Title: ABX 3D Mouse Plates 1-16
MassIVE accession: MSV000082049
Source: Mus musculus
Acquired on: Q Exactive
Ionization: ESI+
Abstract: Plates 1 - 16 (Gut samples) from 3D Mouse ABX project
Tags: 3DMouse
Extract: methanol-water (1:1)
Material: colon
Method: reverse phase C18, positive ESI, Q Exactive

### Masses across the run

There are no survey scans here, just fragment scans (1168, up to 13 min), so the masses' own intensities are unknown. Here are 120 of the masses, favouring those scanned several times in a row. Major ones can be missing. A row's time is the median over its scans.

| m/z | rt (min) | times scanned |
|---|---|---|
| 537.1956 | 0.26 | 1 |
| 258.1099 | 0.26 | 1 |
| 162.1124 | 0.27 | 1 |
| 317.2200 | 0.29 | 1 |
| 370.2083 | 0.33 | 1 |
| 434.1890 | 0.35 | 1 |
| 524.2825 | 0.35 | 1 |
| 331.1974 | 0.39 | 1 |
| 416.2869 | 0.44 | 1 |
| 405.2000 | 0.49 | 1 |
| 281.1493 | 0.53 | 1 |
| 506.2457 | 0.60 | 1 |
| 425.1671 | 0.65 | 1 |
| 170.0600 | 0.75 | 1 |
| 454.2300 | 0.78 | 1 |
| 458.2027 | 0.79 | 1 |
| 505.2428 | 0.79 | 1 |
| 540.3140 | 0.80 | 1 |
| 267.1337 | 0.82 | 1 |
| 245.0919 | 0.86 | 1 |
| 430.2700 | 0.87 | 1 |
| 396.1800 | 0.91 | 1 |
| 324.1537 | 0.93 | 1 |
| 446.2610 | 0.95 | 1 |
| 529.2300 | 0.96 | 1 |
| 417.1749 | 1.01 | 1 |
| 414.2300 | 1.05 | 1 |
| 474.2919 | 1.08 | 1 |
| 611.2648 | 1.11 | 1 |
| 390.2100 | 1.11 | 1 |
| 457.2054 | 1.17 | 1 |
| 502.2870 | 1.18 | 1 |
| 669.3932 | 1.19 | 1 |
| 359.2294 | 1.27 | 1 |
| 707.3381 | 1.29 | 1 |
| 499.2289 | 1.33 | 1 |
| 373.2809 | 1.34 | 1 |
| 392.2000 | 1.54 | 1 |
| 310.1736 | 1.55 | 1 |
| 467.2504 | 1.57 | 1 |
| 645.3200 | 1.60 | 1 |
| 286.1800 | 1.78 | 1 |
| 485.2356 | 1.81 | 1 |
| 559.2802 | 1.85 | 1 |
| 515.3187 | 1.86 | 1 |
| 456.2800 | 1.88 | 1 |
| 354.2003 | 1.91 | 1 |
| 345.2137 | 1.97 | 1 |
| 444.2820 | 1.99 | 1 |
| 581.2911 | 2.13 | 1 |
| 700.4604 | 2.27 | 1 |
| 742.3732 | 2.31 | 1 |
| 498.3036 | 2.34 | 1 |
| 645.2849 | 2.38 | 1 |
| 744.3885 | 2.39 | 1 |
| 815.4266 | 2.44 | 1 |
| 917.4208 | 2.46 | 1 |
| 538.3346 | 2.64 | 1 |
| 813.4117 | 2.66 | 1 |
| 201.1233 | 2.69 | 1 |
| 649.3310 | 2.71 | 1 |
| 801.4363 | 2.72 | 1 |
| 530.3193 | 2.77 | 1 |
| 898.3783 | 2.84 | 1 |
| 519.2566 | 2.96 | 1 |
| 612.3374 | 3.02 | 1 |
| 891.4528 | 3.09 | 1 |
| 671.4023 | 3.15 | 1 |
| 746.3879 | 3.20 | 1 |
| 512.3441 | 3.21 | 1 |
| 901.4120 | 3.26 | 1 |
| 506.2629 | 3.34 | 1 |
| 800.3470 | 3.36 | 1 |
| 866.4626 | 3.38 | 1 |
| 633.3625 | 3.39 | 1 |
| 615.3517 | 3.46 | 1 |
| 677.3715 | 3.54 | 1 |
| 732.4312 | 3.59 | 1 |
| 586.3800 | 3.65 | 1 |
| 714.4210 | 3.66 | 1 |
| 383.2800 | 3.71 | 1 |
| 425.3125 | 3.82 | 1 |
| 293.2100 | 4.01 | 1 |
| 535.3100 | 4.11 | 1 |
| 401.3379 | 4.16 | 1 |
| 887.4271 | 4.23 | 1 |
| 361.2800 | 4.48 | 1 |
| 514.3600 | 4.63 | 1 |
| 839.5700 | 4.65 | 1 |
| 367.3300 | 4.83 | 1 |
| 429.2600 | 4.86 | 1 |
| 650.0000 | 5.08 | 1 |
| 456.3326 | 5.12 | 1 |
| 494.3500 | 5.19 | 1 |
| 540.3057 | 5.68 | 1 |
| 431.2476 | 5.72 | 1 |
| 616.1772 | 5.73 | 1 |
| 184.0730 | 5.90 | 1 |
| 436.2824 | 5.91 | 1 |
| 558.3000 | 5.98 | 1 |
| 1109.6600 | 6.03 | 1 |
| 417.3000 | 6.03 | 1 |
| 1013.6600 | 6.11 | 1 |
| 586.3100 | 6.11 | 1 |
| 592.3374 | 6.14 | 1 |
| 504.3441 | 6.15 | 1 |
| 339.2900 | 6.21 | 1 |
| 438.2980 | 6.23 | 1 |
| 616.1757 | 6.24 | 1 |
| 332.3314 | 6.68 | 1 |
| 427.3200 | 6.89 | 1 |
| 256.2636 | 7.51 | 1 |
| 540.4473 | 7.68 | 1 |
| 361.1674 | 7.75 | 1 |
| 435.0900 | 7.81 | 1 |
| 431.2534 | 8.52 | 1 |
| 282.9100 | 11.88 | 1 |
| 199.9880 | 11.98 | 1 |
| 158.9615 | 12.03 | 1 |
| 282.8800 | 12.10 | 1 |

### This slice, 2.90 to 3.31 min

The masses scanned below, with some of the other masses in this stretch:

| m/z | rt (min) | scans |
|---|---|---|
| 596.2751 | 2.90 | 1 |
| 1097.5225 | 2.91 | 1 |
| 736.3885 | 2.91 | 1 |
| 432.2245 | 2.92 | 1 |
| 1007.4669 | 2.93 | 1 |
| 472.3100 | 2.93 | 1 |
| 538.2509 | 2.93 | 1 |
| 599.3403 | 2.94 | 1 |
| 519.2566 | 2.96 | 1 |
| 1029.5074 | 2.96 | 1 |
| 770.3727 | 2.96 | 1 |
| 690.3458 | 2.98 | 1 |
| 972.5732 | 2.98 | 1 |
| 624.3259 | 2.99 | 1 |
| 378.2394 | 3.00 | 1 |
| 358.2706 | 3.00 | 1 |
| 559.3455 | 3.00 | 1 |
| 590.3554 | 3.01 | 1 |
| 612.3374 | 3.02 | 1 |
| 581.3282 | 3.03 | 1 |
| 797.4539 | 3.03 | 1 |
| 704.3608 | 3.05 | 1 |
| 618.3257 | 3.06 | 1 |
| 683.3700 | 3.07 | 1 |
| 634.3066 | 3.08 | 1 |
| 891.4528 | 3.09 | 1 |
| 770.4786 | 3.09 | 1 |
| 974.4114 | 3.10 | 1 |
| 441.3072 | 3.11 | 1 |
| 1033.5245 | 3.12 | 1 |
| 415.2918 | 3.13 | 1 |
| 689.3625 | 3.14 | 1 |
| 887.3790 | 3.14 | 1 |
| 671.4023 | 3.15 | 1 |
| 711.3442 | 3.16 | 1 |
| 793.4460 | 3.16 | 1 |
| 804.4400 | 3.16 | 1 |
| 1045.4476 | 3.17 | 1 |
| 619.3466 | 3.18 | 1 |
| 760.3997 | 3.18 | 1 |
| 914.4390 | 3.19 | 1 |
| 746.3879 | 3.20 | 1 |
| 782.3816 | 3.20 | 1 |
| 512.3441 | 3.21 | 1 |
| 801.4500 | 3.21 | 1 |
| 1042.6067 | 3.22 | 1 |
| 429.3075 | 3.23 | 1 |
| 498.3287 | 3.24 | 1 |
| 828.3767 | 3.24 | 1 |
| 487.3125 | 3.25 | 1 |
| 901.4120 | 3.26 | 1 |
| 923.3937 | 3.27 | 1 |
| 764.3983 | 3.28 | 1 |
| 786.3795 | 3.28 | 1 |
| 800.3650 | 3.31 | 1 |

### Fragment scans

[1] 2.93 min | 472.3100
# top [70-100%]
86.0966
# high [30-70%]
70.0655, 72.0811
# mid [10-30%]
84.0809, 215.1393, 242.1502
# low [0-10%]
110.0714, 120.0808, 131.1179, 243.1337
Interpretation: Low-mass fragments fit 131.1179 C6H15N2O+, 120.0808 C8H10N+, 110.0714 C5H8N3+, 86.0966 C5H12N+, 84.0809 C5H10N+, 72.0811 C4H10N+, 70.0655 C4H8N+. No formula scored well. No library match.

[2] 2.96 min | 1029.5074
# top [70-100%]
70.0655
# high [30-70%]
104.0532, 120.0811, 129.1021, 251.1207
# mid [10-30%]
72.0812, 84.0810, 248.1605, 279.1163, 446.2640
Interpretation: Tentative composition C48H73N10O13S+. A better scan would help confirm this. (p = 0.71).
Peaks:
- 248.1605: C10H22N3O4+
- 120.0811: C8H10N+
- 104.0532: C4H10NS+
- 84.0810: C5H10N+
- 72.0812: C4H10N+
- 70.0655: C4H8N+

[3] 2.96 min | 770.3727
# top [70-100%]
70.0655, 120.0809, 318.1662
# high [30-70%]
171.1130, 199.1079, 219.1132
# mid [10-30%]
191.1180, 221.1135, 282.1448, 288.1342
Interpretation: Ion C37H52N7O11+, likely [M+H]+ of C37H51N7O11; structure open. (p = 0.89). Class: Carboxylic acids and derivatives.
Peaks:
- 318.1662: C13H24N3O6+
- 288.1342: C15H18N3O3+
- 282.1448: C13H20N3O4+
- 221.1135: C8H17N2O5+
- 219.1132: C12H15N2O2+
- 199.1079: C9H15N2O3+
- 191.1180: C11H15N2O+
- 171.1130: C8H15N2O2+
- 120.0809: C8H10N+
- 70.0655: C4H8N+
Structure candidates for C37H51N7O11 [M+H]+, most likely first:
- CC(NC(=O)C(N)Cc1ccccc1)C(=O)NC(CO)C(=O)NC(Cc1ccccc1)C(=O)N1CCCC1C(=O)NC(C(=O)NC(C(=O)O)C(C)O)C(C)O (in silico), p=0.19
- not listed, p=0.81

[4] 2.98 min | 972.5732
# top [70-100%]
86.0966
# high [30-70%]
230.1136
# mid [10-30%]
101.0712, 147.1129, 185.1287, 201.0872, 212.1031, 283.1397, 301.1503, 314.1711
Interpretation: Low-mass fragments fit 147.1129 C6H15N2O2+, 101.0712 C4H9N2O+, 86.0966 C5H12N+. No formula scored well. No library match.

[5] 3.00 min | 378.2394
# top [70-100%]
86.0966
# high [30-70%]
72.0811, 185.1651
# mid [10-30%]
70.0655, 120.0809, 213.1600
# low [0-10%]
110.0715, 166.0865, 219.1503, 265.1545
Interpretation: Ion C20H32N3O4+, likely [M+H]+ of C20H31N3O4; structure open. (p = 1.00). Class: Polypeptides.
Peaks:
- 213.1600: C11H21N2O2+
- 185.1651: C10H21N2O+
- 166.0865: C9H12NO2+
- 120.0809: C8H10N+
- 110.0715: C5H8N3+
- 86.0966: C5H12N+
- 72.0811: C4H10N+
- 70.0655: C4H8N+
Structure candidates for C20H31N3O4 [M+H]+, most likely first:
- Val-Leu-Phe, CC(C)CC(NC(=O)C(N)C(C)C)C(=O)NC(Cc1ccccc1)C(=O)O, p=0.19
- Val-Ile-Phe, CCC(C)C(NC(=O)C(N)C(C)C)C(=O)NC(Cc1ccccc1)C(=O)O, p=0.08
- not listed, p=0.73

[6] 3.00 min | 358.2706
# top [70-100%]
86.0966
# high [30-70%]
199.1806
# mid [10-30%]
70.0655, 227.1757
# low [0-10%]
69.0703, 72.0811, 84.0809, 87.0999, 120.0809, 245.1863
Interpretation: Ion C18H36N3O4+, likely [M+H]+ of C18H35N3O4; structure open. (p = 0.98).
Peaks:
- 227.1757: C12H23N2O2+
- 199.1806: C11H23N2O+
- 86.0966: C5H12N+
- 72.0811: C4H10N+
- 70.0655: C4H8N+
Structure candidates for C18H35N3O4 [M+H]+, most likely first:
- Leu-leu-leu, CC(C)CC(N)C(=O)NC(CC(C)C)C(=O)NC(CC(C)C)C(=O)O, p=0.15
- Ile-Ile-Ile, CCC(C)C(N)C(=O)NC(C(=O)NC(C(=O)O)C(C)CC)C(C)CC, p=0.04
- not listed, p=0.81

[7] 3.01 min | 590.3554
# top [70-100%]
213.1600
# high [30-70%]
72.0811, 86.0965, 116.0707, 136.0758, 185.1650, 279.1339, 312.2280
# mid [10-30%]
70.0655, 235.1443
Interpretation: [M+H]+ of C30H47N5O7; a weak lead is CC(C)CC(N)C(=O)NC(C(=O)NC(C(=O)NC(Cc1ccc(O)cc1)C(=O)N1CCCC1C(=O)O)C(C)C)C(C)C or something close to it. (p = 0.51).
Peaks:
- 312.2280: C16H30N3O3+
- 279.1339: C14H19N2O4+
- 235.1443: C13H19N2O2+
- 213.1600: C11H21N2O2+
- 185.1650: C10H21N2O+
- 136.0758: C8H10NO+
- 116.0707: C5H10NO2+
- 86.0965: C5H12N+
- 72.0811: C4H10N+
- 70.0655: C4H8N+
Structure candidates for C30H47N5O7 [M+H]+, most likely first:
- CC(C)CC(N)C(=O)NC(C(=O)NC(C(=O)NC(Cc1ccc(O)cc1)C(=O)N1CCCC1C(=O)O)C(C)C)C(C)C, p=0.40
- CC(C)CC(NC(=O)C(N)C(C)C)C(=O)NC(C(=O)NC(Cc1ccc(O)cc1)C(=O)N1CCCC1C(=O)O)C(C)C (in silico), p=0.03
- not listed, p=0.57

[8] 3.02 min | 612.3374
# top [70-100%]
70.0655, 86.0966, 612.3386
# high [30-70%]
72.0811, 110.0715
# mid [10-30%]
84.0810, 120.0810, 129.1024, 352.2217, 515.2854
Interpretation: Elutes with scan 7, and the two masses fit one molecule, C30H47N5O7, as [M+H]+ there and [M+Na]+ here. From this scan alone: Low-mass fragments fit 120.0810 C8H10N+, 110.0715 C5H8N3+, 86.0966 C5H12N+, 84.0810 C5H10N+, 72.0811 C4H10N+, 70.0655 C4H8N+. No formula scored well. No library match.

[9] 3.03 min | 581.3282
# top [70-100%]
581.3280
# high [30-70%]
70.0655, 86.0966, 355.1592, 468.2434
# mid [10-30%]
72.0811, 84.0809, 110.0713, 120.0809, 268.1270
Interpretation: Ion C25H46N6NaO8+, likely [M+Na]+ of C25H46N6O8; structure open. This ion alone may not settle the call. (p = 0.73).
Peaks:
- 581.3280: C25H46N6NaO8+ precursor
- 468.2434: C19H35N5NaO7+
- 355.1592: C13H24N4NaO6+
- 268.1270: C10H19N3NaO4+
- 120.0809: C8H10N+
- 110.0713: C5H8N3+
- 86.0966: C5H12N+
- 84.0809: C5H10N+
- 72.0811: C4H10N+
- 70.0655: C4H8N+

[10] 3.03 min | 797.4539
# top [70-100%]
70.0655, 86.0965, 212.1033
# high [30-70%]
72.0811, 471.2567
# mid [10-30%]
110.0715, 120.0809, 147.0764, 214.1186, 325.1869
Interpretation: Ion C35H61N10O11+, likely [M+H]+ of C35H60N10O11; structure open. (p = 0.76). Class: Polypeptides.
Peaks:
- 214.1186: C9H16N3O3+
- 212.1033: C9H14N3O3+
- 147.0764: C5H11N2O3+
- 120.0809: C8H10N+
- 110.0715: C5H8N3+
- 86.0965: C5H12N+
- 72.0811: C4H10N+
- 70.0655: C4H8N+

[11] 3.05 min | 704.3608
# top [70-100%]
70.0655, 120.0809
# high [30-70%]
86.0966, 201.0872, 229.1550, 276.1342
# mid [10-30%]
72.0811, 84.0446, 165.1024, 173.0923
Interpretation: Ion C33H50N7O10+, likely [M+H]+ of C33H49N7O10; structure open. (p = 0.93). Class: Polypeptides.
Peaks:
- 276.1342: C14H18N3O3+
- 229.1550: C11H21N2O3+
- 201.0872: C8H13N2O4+
- 173.0923: C7H13N2O3+
- 165.1024: C9H13N2O+
- 120.0809: C8H10N+
- 86.0966: C5H12N+
- 84.0446: C4H6NO+
- 72.0811: C4H10N+
- 70.0655: C4H8N+

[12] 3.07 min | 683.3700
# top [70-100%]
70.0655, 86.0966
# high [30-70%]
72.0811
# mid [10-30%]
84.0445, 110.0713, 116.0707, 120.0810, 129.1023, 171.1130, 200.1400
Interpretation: Low-mass fragments fit 171.1130 C8H15N2O2+, 120.0810 C8H10N+, 116.0707 C5H10NO2+, 110.0713 C5H8N3+, 86.0966 C5H12N+, 84.0445 C4H6NO+, 72.0811 C4H10N+, 70.0655 C4H8N+. Ranked ion formulas (unconfirmed): C29H55N4O14+ 0.36. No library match.

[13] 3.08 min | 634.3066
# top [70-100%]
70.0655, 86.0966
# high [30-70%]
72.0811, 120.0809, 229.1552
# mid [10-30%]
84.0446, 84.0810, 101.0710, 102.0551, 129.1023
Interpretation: Tentative composition C26H48N7O7S2+. This ion alone may not settle the call. (p = 0.79).
Peaks:
- 229.1552: C11H21N2O3+
- 120.0809: C8H10N+
- 102.0551: C4H8NO2+
- 101.0710: C4H9N2O+
- 86.0966: C5H12N+
- 84.0810: C5H10N+
- 84.0446: C4H6NO+
- 72.0811: C4H10N+
- 70.0655: C4H8N+

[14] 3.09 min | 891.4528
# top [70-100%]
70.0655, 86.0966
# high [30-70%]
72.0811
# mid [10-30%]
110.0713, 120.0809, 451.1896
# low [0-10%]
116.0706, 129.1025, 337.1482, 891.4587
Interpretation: Low-mass fragments fit 120.0809 C8H10N+, 116.0706 C5H10NO2+, 110.0713 C5H8N3+, 86.0966 C5H12N+, 72.0811 C4H10N+, 70.0655 C4H8N+. No formula scored well. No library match.

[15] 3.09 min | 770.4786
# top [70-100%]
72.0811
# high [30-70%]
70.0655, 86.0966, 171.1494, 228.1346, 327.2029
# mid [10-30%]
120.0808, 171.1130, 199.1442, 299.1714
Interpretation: Low-mass fragments fit 171.1494 C9H19N2O+, 171.1130 C8H15N2O2+, 120.0808 C8H10N+, 86.0966 C5H12N+, 72.0811 C4H10N+, 70.0655 C4H8N+. No formula scored well. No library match.

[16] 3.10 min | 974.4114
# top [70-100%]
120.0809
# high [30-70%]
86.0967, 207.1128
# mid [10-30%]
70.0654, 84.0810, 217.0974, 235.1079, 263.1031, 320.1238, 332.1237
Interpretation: Tentative composition C43H60N9O17+. (p = 0.73). Class: Polypeptides.
Peaks:
- 332.1237: C16H18N3O5+
- 320.1238: C15H18N3O5+
- 263.1031: C13H15N2O4+
- 235.1079: C12H15N2O3+
- 217.0974: C12H13N2O2+
- 207.1128: C11H15N2O2+
- 120.0809: C8H10N+
- 86.0967: C5H12N+
- 84.0810: C5H10N+
- 70.0654: C4H8N+

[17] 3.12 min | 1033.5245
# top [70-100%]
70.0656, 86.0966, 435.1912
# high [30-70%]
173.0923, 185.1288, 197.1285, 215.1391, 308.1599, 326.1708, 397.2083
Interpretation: Low-mass fragments fit 173.0923 C7H13N2O3+, 86.0966 C5H12N+, 70.0656 C4H8N+. No formula scored well. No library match.

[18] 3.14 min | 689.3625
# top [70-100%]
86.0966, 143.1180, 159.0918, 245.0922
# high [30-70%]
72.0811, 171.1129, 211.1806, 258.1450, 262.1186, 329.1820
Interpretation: Tentative composition C32H49N8O9+. (p = 0.59).
Peaks:
- 262.1186: C13H16N3O3+
- 258.1450: C11H20N3O4+
- 245.0922: C13H13N2O3+
- 211.1806: C12H23N2O+
- 171.1129: C8H15N2O2+
- 159.0918: C10H11N2+
- 143.1180: C7H15N2O+
- 86.0966: C5H12N+
- 72.0811: C4H10N+

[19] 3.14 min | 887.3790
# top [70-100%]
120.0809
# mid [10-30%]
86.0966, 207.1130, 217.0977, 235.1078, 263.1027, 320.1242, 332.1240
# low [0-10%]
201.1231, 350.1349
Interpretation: Tentative composition C40H55N8O15+. (p = 0.89).
Peaks:
- 350.1349: C16H20N3O6+
- 332.1240: C16H18N3O5+
- 320.1242: C15H18N3O5+
- 263.1027: C13H15N2O4+
- 235.1078: C12H15N2O3+
- 217.0977: C12H13N2O2+
- 207.1130: C11H15N2O2+
- 201.1231: C9H17N2O3+
- 120.0809: C8H10N+
- 86.0966: C5H12N+

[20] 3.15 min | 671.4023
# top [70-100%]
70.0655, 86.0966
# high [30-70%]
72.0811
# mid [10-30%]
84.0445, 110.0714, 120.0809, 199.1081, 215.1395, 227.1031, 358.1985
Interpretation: Low-mass fragments fit 120.0809 C8H10N+, 110.0714 C5H8N3+, 86.0966 C5H12N+, 84.0445 C4H6NO+, 72.0811 C4H10N+, 70.0655 C4H8N+. No formula scored well. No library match.

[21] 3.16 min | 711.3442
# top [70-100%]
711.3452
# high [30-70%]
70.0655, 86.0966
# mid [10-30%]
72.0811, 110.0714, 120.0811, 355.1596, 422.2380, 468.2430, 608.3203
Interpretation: Low-mass fragments fit 120.0811 C8H10N+, 110.0714 C5H8N3+, 86.0966 C5H12N+, 72.0811 C4H10N+, 70.0655 C4H8N+. No formula scored well. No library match.

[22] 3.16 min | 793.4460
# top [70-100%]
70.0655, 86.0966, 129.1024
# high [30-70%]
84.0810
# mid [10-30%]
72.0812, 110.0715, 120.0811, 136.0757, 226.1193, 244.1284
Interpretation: Tentative composition C37H61N8O11+. A better scan would help confirm this. (p = 0.60).
Peaks:
- 226.1193: C10H16N3O3+
- 136.0757: C8H10NO+
- 120.0811: C8H10N+
- 110.0715: C5H8N3+
- 86.0966: C5H12N+
- 84.0810: C5H10N+
- 72.0812: C4H10N+
- 70.0655: C4H8N+

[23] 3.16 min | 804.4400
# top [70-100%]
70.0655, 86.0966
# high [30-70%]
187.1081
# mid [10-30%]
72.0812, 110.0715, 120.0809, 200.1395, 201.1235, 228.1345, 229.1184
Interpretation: Low-mass fragments fit 120.0809 C8H10N+, 110.0715 C5H8N3+, 86.0966 C5H12N+, 72.0812 C4H10N+, 70.0655 C4H8N+. No formula scored well. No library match.

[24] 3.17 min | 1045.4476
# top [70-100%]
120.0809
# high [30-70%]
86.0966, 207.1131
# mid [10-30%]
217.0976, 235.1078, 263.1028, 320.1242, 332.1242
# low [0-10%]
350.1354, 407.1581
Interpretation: Tentative composition C46H65N10O18+. (p = 0.63).
Peaks:
- 332.1242: C16H18N3O5+
- 320.1242: C15H18N3O5+
- 263.1028: C13H15N2O4+
- 235.1078: C12H15N2O3+
- 217.0976: C12H13N2O2+
- 207.1131: C11H15N2O2+
- 120.0809: C8H10N+
- 86.0966: C5H12N+

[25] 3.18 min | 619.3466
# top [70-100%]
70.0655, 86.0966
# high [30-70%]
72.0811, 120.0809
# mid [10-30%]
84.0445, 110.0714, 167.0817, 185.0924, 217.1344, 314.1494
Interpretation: Ion C30H47N6O8+, likely [M+H]+ of C30H46N6O8; structure open. (p = 0.74).
Peaks:
- 314.1494: C17H20N3O3+
- 217.1344: C13H17N2O+
- 185.0924: C8H13N2O3+
- 167.0817: C8H11N2O2+
- 120.0809: C8H10N+
- 110.0714: C5H8N3+
- 86.0966: C5H12N+
- 84.0445: C4H6NO+
- 72.0811: C4H10N+
- 70.0655: C4H8N+
Structure candidates for C30H46N6O8 [M+H]+, most likely first:
- CC(C)CC(NC(=O)C(CO)NC(=O)C1CCCN1C(=O)C(N)Cc1ccccc1)C(=O)NC(C(=O)NCC(=O)O)C(C)C (in silico), p=0.10
- CCC(C)C(NC(=O)C(CO)NC(=O)C1CCCN1C(=O)C(N)Cc1ccccc1)C(=O)NC(C(=O)NCC(=O)O)C(C)C (in silico), p=0.03
- not listed, p=0.87

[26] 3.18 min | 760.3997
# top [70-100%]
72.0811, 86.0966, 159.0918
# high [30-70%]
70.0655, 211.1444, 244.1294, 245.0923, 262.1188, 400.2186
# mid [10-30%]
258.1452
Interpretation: Ion C35H54N9O10+, likely [M+H]+ of C35H53N9O10; structure open. (p = 0.76). Class: Polypeptides.
Peaks:
- 262.1188: C13H16N3O3+
- 258.1452: C11H20N3O4+
- 245.0923: C13H13N2O3+
- 244.1294: C10H18N3O4+
- 211.1444: C11H19N2O2+
- 159.0918: C10H11N2+
- 86.0966: C5H12N+
- 72.0811: C4H10N+
- 70.0655: C4H8N+

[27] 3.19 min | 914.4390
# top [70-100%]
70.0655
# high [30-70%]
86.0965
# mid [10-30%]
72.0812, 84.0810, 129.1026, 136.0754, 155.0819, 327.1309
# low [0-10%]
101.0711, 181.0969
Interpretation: [M+Na]+ of C44H61N9O11; a weak lead is CC(C)C(N)C(=O)NC(C(=O)NC(Cc1ccc(O)cc1)C(=O)N1CCCC1C(=O)NC(Cc1c[nH]c2ccccc12)C(=O)NC(C(=O)NC(CCC(N)=O)C(=O)O)C(C)O)C(C)C or something close to it. This ion alone may not settle the call. (p = 0.69).
Peaks:
- 181.0969: C9H13N2O2+
- 155.0819: C7H11N2O2+
- 136.0754: C8H10NO+
- 101.0711: C4H9N2O+
- 86.0965: C5H12N+
- 84.0810: C5H10N+
- 72.0812: C4H10N+
- 70.0655: C4H8N+

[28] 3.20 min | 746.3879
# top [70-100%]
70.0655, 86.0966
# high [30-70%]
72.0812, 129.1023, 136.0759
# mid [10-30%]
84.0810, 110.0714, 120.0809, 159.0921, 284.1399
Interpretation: Tentative composition C39H52N7O8+. This ion alone may not settle the call. (p = 0.81).
Peaks:
- 284.1399: C16H18N3O2+
- 159.0921: C10H11N2+
- 136.0759: C8H10NO+
- 120.0809: C8H10N+
- 110.0714: C5H8N3+
- 86.0966: C5H12N+
- 84.0810: C5H10N+
- 72.0812: C4H10N+
- 70.0655: C4H8N+

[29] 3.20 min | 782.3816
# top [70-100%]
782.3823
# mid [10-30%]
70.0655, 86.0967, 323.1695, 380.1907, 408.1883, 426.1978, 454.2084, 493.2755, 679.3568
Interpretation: Appears at about the same time as scan 26, and the two masses fit one molecule, C35H53N9O10, as [M+H]+ there and [M+Na]+ here. So this ion is probably C35H53N9NaO10+.
Peaks:
- 782.3823: C35H53N9NaO10+ precursor
- 86.0967: C5H12N+
- 70.0655: C4H8N+

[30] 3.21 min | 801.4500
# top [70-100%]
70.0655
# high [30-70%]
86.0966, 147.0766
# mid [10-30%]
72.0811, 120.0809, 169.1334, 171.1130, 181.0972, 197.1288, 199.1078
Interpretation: Ion C39H61N8O10+, likely [M+H]+ of C39H60N8O10; structure open. (p = 0.81). Class: Polypeptides.
Peaks:
- 199.1078: C9H15N2O3+
- 197.1288: C10H17N2O2+
- 181.0972: C9H13N2O2+
- 171.1130: C8H15N2O2+
- 169.1334: C9H17N2O+
- 147.0766: C5H11N2O3+
- 120.0809: C8H10N+
- 86.0966: C5H12N+
- 72.0811: C4H10N+
- 70.0655: C4H8N+

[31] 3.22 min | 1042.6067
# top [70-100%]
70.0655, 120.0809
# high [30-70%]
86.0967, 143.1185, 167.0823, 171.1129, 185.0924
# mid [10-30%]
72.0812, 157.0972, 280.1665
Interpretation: Ion C49H80N13O12+, likely [M+H]+ of C49H79N13O12; structure open. (p = 0.90). Class: Polypeptides.
Peaks:
- 280.1665: C14H22N3O3+
- 185.0924: C8H13N2O3+
- 171.1129: C8H15N2O2+
- 167.0823: C8H11N2O2+
- 157.0972: C7H13N2O2+
- 143.1185: C7H15N2O+
- 120.0809: C8H10N+
- 86.0967: C5H12N+
- 72.0812: C4H10N+
- 70.0655: C4H8N+

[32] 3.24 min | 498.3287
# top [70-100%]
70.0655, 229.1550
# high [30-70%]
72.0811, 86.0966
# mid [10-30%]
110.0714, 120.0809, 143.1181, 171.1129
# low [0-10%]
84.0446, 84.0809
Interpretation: [M+H]+ of C24H43N5O6; a weak lead is CCC(C)C(N)C(=O)NC(C(=O)N1CCCC1C(=O)NC(C(=O)NC(C)C(=O)O)C(C)C)C(C)C or something close to it. (p = 0.51). Class: Polypeptides.
Peaks:
- 229.1550: C11H21N2O3+
- 171.1129: C8H15N2O2+
- 143.1181: C7H15N2O+
- 120.0809: C8H10N+
- 110.0714: C5H8N3+
- 86.0966: C5H12N+
- 84.0809: C5H10N+
- 84.0446: C4H6NO+
- 72.0811: C4H10N+
- 70.0655: C4H8N+

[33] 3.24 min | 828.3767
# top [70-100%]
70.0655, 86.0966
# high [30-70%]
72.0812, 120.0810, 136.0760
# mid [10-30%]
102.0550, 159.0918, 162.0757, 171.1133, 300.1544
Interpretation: Low-mass fragments fit 171.1133 C8H15N2O2+, 159.0918 C10H11N2+, 136.0760 C8H10NO+, 120.0810 C8H10N+, 102.0550 C4H8NO2+, 86.0966 C5H12N+, 72.0812 C4H10N+, 70.0655 C4H8N+. No formula scored well. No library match.

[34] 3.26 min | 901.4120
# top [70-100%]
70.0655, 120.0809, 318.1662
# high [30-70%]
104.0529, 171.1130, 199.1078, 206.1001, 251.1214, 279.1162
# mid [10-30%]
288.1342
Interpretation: Tentative composition C42H61N8O12S+. (p = 0.69).
Peaks:
- 318.1662: C13H24N3O6+
- 171.1130: C8H15N2O2+
- 120.0809: C8H10N+
- 104.0529: C4H10NS+
- 70.0655: C4H8N+
Structure candidates for C42H60N8O12S [M+H]+, most likely first:
- CSCCC(N)C(=O)NC(Cc1ccccc1)C(=O)NC(C)C(=O)NC(CO)C(=O)NC(Cc1ccccc1)C(=O)N1CCCC1C(=O)NC(C(=O)NC(C(=O)O)C(C)O)C(C)O (in silico), p=0.12
- not listed, p=0.88

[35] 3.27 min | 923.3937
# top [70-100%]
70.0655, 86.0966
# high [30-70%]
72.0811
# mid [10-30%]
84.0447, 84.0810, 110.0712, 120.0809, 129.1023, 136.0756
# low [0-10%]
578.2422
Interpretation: Low-mass fragments fit 136.0756 C8H10NO+, 120.0809 C8H10N+, 110.0712 C5H8N3+, 86.0966 C5H12N+, 84.0810 C5H10N+, 84.0447 C4H6NO+, 72.0811 C4H10N+, 70.0655 C4H8N+. No formula scored well. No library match.

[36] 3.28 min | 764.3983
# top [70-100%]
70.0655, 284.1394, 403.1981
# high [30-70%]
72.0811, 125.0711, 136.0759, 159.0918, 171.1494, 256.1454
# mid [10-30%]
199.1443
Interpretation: Likely CC(C)C(N)C(=O)NC(C(=O)NC(Cc1ccc(O)cc1)C(=O)N1CCCC1C(=O)NC(Cc1c[nH]c2ccccc12)C(=O)NC(C(=O)O)C(C)O)C(C)C or a close isomer (C39H53N7O9, [M+H]+). (p = 0.78). Class: Polypeptides.
Peaks:
- 284.1394: C16H18N3O2+
- 256.1454: C15H18N3O+
- 199.1443: C10H19N2O2+
- 171.1494: C9H19N2O+
- 159.0918: C10H11N2+
- 136.0759: C8H10NO+
- 125.0711: C6H9N2O+
- 72.0811: C4H10N+
- 70.0655: C4H8N+

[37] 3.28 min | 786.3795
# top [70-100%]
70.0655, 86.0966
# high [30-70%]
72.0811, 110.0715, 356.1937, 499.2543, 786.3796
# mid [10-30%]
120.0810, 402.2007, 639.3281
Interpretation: Appears at about the same time as scan 36, and the two masses fit one molecule, C39H53N7O9, as [M+H]+ there and [M+Na]+ here. Likely CC(C)C(N)C(=O)NC(C(=O)NC(Cc1ccc(O)cc1)C(=O)N1CCCC1C(=O)NC(Cc1c[nH]c2ccccc12)C(=O)NC(C(=O)O)C(C)O)C(C)C or a close isomer (C39H53N7O9, [M+Na]+). This ion alone may not settle the call. (p = 0.73).
Peaks:
- 786.3796: C39H53N7NaO9+ precursor
- 120.0810: C8H10N+
- 110.0715: C5H8N3+
- 86.0966: C5H12N+
- 72.0811: C4H10N+
- 70.0655: C4H8N+

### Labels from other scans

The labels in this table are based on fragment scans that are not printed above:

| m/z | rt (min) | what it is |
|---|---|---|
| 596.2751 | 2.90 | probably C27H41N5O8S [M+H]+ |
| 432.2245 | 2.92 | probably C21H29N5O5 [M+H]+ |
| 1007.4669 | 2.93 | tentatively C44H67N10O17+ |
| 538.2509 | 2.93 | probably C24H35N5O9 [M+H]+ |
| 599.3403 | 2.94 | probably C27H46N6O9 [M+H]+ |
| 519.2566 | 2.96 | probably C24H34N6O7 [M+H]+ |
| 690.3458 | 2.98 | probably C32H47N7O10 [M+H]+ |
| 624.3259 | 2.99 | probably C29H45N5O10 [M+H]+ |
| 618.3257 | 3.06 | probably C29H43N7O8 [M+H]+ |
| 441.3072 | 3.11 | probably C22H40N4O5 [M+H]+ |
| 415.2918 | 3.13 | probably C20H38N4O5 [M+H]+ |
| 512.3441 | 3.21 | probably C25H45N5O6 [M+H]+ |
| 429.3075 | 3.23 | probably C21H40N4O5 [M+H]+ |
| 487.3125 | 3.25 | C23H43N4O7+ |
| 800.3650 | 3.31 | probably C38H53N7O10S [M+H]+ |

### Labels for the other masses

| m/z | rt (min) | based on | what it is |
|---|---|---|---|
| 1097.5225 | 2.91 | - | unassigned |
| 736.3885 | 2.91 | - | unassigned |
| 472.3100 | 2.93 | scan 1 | unassigned |
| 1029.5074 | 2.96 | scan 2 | tentatively C48H73N10O13S+ |
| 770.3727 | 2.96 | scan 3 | probably C37H51N7O11 [M+H]+ |
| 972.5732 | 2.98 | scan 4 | unassigned |
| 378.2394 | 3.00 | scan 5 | probably C20H31N3O4 [M+H]+ |
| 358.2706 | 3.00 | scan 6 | probably C18H35N3O4 [M+H]+ |
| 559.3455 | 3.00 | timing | probably [M+H]+ of the molecule that gives 581.3282 (C25H46N6O8) |
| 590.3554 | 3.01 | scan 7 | tentatively CC(C)CC(N)C(=O)NC(C(=O)NC(C(=O)NC(Cc1ccc(O)cc1)C(=O)N1CCCC1C(=O)O)C(C)C)C(C)C or an isomer, C30H47N5O7 [M+H]+ |
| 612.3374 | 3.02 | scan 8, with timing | probably [M+Na]+ of the molecule that gives 590.3554 (C30H47N5O7) |
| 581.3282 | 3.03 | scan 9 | probably C25H46N6O8 [M+Na]+ |
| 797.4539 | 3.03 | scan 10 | probably C35H60N10O11 [M+H]+ |
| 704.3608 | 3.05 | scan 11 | probably C33H49N7O10 [M+H]+ |
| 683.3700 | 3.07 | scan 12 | unassigned |
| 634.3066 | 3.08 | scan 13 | tentatively C26H48N7O7S2+ |
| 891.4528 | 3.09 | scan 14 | unassigned |
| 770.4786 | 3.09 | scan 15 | unassigned |
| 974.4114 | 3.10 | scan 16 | tentatively C43H60N9O17+ |
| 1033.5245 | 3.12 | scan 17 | unassigned |
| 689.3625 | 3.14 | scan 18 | tentatively C32H49N8O9+ |
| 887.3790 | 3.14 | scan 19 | tentatively C40H55N8O15+ |
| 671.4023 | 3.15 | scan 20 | unassigned |
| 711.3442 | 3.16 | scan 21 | unassigned |
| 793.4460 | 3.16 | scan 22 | tentatively C37H61N8O11+ |
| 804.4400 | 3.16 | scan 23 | unassigned |
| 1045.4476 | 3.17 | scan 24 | tentatively C46H65N10O18+ |
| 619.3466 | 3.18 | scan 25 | probably C30H46N6O8 [M+H]+ |
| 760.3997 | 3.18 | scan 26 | probably C35H53N9O10 [M+H]+ |
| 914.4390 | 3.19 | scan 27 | tentatively CC(C)C(N)C(=O)NC(C(=O)NC(Cc1ccc(O)cc1)C(=O)N1CCCC1C(=O)NC(Cc1c[nH]c2ccccc12)C(=O)NC(C(=O)NC(CCC(N)=O)C(=O)O)C(C)O)C(C)C or an isomer, C44H61N9O11 [M+Na]+ |
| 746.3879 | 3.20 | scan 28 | tentatively C39H52N7O8+ |
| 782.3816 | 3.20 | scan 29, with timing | probably [M+Na]+ of the molecule that gives 760.3997 (C35H53N9O10) |
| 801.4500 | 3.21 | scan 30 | probably C39H60N8O10 [M+H]+ |
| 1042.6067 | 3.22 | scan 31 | probably C49H79N13O12 [M+H]+ |
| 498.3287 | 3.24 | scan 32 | tentatively CCC(C)C(N)C(=O)NC(C(=O)N1CCCC1C(=O)NC(C(=O)NC(C)C(=O)O)C(C)C)C(C)C or an isomer, C24H43N5O6 [M+H]+ |
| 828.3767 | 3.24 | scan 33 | unassigned |
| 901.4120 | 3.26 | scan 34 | tentatively C42H61N8O12S+ |
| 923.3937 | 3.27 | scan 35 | unassigned |
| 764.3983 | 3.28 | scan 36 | likely CC(C)C(N)C(=O)NC(C(=O)NC(Cc1ccc(O)cc1)C(=O)N1CCCC1C(=O)NC(Cc1c[nH]c2ccccc12)C(=O)NC(C(=O)O)C(C)O)C(C)C or an isomer, C39H53N7O9 [M+H]+ |
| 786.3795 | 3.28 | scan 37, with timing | probably [M+Na]+ of the molecule that gives 764.3983 (C39H53N7O9) |

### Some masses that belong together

- At 3.01 min, 2 masses probably come from one molecule, tentatively CC(C)CC(N)C(=O)NC(C(=O)NC(C(=O)NC(Cc1ccc(O)cc1)C(=O)N1CCCC1C(=O)O)C(C)C)C(C)C or an isomer (C30H47N5O7): 590.3554 [M+H]+ and 612.3374 [M+Na]+.
- At 3.03 min, 2 masses probably come from one molecule, C25H46N6O8: 581.3282 [M+Na]+ and 559.3455 [M+H]+.
- At 3.18 min, 2 masses probably come from one molecule, C35H53N9O10: 760.3997 [M+H]+ and 782.3816 [M+Na]+.
- At 3.28 min, 2 masses probably come from one molecule, likely CC(C)C(N)C(=O)NC(C(=O)NC(Cc1ccc(O)cc1)C(=O)N1CCCC1C(=O)NC(Cc1c[nH]c2ccccc12)C(=O)NC(C(=O)O)C(C)O)C(C)C or an isomer (C39H53N7O9): 764.3983 [M+H]+ and 786.3795 [M+Na]+.